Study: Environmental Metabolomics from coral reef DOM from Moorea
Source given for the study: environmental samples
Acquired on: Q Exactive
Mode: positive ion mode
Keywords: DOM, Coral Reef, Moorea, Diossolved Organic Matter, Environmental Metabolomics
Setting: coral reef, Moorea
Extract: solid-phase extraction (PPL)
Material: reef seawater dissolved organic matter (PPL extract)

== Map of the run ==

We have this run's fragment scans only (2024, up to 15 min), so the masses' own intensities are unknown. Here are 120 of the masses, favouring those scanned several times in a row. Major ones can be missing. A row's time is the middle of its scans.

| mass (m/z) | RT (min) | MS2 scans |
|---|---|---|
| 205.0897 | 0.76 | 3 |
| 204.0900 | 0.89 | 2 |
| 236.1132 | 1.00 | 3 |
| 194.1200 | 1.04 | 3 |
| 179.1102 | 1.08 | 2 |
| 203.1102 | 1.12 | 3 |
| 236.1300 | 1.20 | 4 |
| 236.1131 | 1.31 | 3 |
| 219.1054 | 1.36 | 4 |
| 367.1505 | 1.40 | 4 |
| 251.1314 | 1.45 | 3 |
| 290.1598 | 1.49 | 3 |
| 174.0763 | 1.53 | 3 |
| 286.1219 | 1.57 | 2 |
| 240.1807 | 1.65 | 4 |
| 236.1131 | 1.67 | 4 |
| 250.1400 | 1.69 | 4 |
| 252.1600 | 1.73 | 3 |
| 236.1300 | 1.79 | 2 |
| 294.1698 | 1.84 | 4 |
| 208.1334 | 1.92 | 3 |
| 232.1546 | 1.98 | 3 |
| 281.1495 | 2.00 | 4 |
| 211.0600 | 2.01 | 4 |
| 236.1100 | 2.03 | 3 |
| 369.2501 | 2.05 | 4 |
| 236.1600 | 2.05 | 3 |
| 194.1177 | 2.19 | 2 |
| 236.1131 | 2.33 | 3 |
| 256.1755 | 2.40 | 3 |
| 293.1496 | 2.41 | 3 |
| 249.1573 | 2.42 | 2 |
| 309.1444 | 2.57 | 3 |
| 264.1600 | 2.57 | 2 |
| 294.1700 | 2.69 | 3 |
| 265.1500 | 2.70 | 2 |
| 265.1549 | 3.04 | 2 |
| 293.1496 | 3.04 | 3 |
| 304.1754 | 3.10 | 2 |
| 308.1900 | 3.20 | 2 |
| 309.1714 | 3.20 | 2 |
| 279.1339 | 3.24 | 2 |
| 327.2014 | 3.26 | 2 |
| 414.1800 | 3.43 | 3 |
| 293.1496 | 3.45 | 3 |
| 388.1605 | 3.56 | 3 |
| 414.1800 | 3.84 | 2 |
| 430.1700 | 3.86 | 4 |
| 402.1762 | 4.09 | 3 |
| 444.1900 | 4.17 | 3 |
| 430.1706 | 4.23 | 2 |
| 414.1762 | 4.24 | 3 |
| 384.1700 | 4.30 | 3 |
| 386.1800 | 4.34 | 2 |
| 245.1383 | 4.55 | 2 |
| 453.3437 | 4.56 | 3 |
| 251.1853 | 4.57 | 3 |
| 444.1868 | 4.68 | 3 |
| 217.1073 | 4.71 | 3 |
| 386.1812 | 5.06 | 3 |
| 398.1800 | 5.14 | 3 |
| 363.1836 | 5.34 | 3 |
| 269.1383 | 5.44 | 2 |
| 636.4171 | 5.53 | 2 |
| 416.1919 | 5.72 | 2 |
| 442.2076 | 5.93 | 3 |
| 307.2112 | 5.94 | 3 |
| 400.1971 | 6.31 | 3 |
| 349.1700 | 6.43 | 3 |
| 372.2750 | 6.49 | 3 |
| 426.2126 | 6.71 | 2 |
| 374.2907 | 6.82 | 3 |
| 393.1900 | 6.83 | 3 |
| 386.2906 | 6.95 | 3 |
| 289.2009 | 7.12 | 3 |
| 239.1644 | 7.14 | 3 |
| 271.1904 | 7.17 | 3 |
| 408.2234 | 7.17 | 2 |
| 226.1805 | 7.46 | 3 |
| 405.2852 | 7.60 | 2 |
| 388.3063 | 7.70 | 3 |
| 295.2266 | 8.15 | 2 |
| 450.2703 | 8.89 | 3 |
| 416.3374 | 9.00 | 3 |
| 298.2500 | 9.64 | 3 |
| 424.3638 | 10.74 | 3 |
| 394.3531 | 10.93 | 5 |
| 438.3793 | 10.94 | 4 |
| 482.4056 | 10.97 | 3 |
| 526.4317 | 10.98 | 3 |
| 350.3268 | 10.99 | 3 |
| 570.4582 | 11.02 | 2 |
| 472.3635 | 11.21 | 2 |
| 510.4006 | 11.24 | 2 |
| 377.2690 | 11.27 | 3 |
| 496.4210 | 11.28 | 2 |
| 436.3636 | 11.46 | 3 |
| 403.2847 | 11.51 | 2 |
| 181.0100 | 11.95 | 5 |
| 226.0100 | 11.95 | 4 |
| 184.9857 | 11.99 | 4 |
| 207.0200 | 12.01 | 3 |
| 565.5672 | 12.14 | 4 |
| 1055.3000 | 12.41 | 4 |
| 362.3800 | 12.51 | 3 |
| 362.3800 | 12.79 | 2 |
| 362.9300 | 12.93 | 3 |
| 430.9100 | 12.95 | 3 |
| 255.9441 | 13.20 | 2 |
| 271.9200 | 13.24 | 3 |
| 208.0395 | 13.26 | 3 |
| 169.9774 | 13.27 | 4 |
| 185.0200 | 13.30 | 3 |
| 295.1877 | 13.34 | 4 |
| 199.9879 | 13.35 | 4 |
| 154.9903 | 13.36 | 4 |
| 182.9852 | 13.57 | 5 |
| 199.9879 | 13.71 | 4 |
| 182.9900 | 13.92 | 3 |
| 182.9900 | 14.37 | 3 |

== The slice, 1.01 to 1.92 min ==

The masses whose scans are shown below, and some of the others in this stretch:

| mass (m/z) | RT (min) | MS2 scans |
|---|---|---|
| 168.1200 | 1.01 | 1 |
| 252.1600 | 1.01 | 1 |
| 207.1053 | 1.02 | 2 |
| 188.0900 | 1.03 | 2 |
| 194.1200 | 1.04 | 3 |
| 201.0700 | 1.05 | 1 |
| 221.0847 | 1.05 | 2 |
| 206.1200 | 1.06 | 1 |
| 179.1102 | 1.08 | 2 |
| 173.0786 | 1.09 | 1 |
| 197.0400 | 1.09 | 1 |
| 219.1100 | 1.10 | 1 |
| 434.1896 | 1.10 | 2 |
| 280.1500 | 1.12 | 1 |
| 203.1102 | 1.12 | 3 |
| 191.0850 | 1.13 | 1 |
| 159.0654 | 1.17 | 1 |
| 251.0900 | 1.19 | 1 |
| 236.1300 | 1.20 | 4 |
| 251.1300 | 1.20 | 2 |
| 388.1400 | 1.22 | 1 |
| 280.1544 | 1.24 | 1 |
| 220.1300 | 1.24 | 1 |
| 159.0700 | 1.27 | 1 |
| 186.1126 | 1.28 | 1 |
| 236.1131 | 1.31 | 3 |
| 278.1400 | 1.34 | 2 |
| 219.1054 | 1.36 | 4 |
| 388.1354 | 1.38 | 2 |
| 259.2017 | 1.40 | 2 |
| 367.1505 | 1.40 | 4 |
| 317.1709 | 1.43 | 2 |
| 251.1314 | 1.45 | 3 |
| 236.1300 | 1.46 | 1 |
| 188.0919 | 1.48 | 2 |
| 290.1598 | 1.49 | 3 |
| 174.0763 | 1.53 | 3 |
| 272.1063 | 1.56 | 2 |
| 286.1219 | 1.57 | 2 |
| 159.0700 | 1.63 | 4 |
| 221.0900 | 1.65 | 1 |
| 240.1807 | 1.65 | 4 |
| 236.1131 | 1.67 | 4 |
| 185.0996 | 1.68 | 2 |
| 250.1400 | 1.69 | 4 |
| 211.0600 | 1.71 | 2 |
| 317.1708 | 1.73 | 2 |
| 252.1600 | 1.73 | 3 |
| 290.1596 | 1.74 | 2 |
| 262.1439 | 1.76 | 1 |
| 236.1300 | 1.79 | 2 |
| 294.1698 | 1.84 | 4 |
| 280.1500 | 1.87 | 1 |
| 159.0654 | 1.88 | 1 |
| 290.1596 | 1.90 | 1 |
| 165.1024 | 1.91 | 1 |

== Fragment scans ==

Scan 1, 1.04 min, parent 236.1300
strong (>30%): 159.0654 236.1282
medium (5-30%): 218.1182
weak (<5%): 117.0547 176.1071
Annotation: Tentative composition C13H18NO3+.

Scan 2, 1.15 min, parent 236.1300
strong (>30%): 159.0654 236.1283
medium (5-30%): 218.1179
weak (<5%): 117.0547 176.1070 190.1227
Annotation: C13H18NO3+; most likely C13H17NO3 as [M+H]+. No structure assigned.

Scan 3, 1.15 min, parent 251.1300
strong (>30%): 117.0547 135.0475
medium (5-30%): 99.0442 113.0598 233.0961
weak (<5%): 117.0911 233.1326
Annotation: Fragments with one fitting formula: 117.0547 C5H9O3+.

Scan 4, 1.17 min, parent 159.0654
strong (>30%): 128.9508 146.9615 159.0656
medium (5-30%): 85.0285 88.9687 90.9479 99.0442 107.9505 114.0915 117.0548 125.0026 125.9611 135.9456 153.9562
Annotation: Mass differences fit C2H2O to 117.0548, C2H4O2 to 99.0442. The ion is C7H11O4+. May be an in-source fragment. Some main peaks are unassigned, so the spectrum may be mixed.

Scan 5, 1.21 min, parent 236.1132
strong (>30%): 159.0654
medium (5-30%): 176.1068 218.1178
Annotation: Likely triacetin, CC(=O)OCC(COC(C)=O)OC(C)=O (C9H14O6, [M+NH4]+).
Structure candidates for C9H14O6 [M+NH4]+, most likely first:
- triacetin, CC(=O)OCC(COC(C)=O)OC(C)=O 82%
- 1,1-diacetyloxypropan-2-yl acetate, CC(=O)OC(C)C(OC(C)=O)OC(C)=O 4%
- other 14%

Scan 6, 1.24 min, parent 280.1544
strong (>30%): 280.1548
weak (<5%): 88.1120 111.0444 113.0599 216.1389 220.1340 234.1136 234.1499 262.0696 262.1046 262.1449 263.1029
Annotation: The ion is C15H22NO4+.

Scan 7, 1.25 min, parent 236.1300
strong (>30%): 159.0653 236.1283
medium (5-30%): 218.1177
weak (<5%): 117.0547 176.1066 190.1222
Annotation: Tentative composition C13H18NO3+.

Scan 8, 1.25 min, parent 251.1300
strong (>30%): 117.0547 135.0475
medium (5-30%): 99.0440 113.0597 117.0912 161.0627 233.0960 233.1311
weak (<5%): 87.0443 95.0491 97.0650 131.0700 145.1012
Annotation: Fragments with one fitting formula: 117.0912 C6H13O2+, 117.0547 C5H9O3+.

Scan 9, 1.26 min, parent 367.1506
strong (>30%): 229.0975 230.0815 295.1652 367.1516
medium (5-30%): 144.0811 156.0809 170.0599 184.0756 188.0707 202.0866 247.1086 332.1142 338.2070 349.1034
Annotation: Mass differences fit H2O + NH3 to 332.1142. [M+H]+ of C17H22N2O7; best candidate, uncertain: Tryptophan 2-C-mannoside, NC(Cc1c(C2OC(CO)C(O)C(O)C2O)[nH]c2ccccc12)C(=O)O.
Structure candidates for C17H22N2O7 [M+H]+, most likely first:
- Tryptophan 2-C-mannoside, NC(Cc1c(C2OC(CO)C(O)C(O)C2O)[nH]c2ccccc12)C(=O)O 56%
- O=C(O)C1Cc2c([nH]c3ccccc23)C(C(O)C(O)C(O)C(O)CO)N1 10%
- 1-beta-D-Glucopyranosyl-L-tryptophan, NC(Cc1cn(C2OC(CO)C(O)C(O)C2O)c2ccccc12)C(=O)O 6%
- other 28%

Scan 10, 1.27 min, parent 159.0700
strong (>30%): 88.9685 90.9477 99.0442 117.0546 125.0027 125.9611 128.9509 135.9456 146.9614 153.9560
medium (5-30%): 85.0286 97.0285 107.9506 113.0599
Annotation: Likely inorganic or metal-containing ion. A better scan would help confirm this.

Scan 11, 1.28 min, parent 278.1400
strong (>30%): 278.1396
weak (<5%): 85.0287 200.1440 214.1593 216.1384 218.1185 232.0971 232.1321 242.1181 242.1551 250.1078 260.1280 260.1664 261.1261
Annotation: Mass differences fit C2H4 to 250.1078, 2 H2O to 242.1181, C2H6O to 232.0971, C2H4O2 to 218.1185. Tentative composition C15H20NO4+.

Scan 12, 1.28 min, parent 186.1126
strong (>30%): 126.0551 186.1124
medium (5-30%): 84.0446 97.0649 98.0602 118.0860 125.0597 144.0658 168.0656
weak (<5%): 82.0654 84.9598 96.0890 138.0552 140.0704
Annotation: The ion is C9H16NO3+.

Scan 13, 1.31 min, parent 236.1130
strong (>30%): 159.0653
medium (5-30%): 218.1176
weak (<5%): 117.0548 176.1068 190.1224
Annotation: Likely triacetin, CC(=O)OCC(COC(C)=O)OC(C)=O (C9H14O6, [M+NH4]+).
Structure candidates for C9H14O6 [M+NH4]+, most likely first:
- triacetin, CC(=O)OCC(COC(C)=O)OC(C)=O 81%
- 1,1-diacetyloxypropan-2-yl acetate, CC(=O)OC(C)C(OC(C)=O)OC(C)=O 4%
- other 15%

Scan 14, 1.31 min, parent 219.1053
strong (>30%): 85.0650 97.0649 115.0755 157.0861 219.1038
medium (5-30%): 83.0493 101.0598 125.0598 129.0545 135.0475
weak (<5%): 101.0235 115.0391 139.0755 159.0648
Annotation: Tentative composition C10H19O3S+. A better scan would help confirm this.

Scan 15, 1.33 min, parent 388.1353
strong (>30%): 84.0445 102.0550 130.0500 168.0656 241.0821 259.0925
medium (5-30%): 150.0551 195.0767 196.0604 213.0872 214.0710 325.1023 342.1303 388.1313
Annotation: The ion is C15H22N3O9+.

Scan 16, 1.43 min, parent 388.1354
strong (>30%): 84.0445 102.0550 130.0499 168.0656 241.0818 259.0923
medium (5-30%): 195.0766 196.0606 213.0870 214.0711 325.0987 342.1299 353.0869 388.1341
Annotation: C15H22N3O9+; most likely C15H21N3O9 as [M+H]+. No structure assigned. Class: Carboxylic acids and derivatives.

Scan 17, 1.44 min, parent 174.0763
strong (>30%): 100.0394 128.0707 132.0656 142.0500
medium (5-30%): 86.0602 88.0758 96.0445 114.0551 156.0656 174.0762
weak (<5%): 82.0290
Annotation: C7H12NO4+; most likely C7H11NO4 as [M+H]+. No structure assigned. Class: Carboxylic acids and derivatives.

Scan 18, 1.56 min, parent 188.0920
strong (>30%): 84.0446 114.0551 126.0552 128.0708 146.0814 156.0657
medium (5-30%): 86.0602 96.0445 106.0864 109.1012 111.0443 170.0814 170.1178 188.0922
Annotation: The ion is C8H14NO4+. Class: Organooxygen compounds.

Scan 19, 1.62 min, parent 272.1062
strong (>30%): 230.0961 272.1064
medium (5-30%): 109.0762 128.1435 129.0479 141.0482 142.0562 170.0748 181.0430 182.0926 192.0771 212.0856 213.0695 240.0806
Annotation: C11H18N3O3S+; most likely C11H17N3O3S as [M+H]+. No structure assigned.
Structure candidates for C11H17N3O3S [M+H]+, most likely first:
- COC(=O)C(Cc1c(SC)ncn1C)NC(C)=O (in silico) 11%
- other 89%

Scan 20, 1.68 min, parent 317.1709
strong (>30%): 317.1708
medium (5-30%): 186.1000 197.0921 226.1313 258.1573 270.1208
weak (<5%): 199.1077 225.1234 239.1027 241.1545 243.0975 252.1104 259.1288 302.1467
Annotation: C14H25N2O6+; most likely C14H24N2O6 as [M+H]+. No structure assigned. Class: Carboxylic acids and derivatives.

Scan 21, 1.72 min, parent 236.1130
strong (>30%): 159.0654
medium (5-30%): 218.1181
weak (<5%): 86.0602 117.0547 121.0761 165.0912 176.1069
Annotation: Likely triacetin, CC(=O)OCC(COC(C)=O)OC(C)=O (C9H14O6, [M+NH4]+).
Structure candidates for C9H14O6 [M+NH4]+, most likely first:
- triacetin, CC(=O)OCC(COC(C)=O)OC(C)=O 81%
- 1,1-diacetyloxypropan-2-yl acetate, CC(=O)OC(C)C(OC(C)=O)OC(C)=O 4%
- other 15%

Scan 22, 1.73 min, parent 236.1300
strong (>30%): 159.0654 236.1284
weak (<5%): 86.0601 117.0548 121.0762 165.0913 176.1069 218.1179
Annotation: Tentative composition C13H18NO3+.

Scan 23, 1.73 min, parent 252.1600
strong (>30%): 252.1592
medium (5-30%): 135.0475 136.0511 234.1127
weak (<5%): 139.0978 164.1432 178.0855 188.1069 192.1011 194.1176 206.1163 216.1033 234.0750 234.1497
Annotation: Fragments with one fitting formula: 164.1432 C11H18N+.

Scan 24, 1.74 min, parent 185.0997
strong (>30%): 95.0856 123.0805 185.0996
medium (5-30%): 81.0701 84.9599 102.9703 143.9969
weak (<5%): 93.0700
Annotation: The ion is C10H17OS+.

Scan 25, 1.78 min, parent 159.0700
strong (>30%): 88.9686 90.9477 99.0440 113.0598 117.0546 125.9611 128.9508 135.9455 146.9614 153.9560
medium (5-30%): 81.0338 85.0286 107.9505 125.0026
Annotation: Likely inorganic or metal-containing ion. A better scan would help confirm this.

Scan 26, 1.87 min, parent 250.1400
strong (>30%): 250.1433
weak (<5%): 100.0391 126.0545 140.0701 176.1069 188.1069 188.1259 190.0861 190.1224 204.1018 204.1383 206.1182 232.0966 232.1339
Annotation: Fragments with one fitting formula: 100.0391 C4H6NO2+.

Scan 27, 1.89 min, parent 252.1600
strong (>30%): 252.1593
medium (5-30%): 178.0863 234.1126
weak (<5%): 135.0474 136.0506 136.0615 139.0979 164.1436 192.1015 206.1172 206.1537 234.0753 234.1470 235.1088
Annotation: Tentative composition C14H22NO3+. Another ion of the same compound would help confirm this.

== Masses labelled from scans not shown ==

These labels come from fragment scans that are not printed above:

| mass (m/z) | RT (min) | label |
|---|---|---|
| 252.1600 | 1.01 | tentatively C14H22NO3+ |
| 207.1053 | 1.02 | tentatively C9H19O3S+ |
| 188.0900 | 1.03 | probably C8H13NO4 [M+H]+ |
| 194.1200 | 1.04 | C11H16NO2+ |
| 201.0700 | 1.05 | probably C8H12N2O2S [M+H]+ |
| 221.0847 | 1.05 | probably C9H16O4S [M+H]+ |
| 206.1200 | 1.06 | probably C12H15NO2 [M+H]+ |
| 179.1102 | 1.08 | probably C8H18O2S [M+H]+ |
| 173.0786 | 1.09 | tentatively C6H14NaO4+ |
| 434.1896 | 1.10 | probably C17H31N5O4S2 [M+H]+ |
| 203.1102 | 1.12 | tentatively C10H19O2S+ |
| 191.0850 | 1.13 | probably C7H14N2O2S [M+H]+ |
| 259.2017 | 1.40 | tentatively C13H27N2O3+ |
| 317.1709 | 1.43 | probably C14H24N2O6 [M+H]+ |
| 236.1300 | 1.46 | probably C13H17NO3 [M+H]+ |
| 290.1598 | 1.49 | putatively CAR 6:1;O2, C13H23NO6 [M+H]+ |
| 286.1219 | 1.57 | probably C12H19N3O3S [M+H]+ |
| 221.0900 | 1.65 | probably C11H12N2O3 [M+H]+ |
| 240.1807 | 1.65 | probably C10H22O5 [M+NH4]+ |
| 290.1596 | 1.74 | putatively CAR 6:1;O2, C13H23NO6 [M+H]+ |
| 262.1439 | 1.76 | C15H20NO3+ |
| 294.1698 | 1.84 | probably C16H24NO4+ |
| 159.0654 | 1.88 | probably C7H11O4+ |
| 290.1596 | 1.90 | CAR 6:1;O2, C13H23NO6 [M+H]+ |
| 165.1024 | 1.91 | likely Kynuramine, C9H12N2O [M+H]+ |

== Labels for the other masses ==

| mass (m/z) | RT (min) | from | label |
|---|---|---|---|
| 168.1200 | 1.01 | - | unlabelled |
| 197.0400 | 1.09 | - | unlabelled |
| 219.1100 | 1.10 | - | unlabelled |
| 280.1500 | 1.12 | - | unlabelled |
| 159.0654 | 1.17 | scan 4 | probably C7H11O4+ (the spectrum may be mixed) |
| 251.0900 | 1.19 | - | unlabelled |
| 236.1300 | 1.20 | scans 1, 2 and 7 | probably C13H17NO3 [M+H]+ |
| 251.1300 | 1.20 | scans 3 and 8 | unlabelled |
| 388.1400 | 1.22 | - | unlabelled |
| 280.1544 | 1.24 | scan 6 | C15H22NO4+ |
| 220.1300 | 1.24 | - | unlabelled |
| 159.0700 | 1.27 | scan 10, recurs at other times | probably an inorganic or metal-containing ion (perhaps background, or a peak's tail) |
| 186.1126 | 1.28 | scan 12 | C9H16NO3+ |
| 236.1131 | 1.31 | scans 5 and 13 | likely triacetin, C9H14O6 [M+NH4]+ |
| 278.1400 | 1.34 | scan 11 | tentatively C15H20NO4+ |
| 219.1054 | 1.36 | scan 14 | tentatively C10H19O3S+ |
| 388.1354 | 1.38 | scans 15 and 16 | probably C15H21N3O9 [M+H]+ |
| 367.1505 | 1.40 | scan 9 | tentatively Tryptophan 2-C-mannoside, C17H22N2O7 [M+H]+ |
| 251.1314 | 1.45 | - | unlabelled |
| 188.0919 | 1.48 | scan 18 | C8H14NO4+ |
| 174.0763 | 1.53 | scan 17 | probably C7H11NO4 [M+H]+ |
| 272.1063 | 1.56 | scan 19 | probably C11H17N3O3S [M+H]+ |
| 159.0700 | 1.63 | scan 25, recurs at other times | probably an inorganic or metal-containing ion (perhaps background, or a peak's tail) |
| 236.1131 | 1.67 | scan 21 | likely triacetin, C9H14O6 [M+NH4]+ |
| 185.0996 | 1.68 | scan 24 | C10H17OS+ |
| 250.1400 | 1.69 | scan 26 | unlabelled |
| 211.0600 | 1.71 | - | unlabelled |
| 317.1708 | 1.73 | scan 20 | probably C14H24N2O6 [M+H]+ |
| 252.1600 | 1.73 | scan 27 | tentatively C14H22NO3+ |
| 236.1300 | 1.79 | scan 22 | tentatively C13H18NO3+ |
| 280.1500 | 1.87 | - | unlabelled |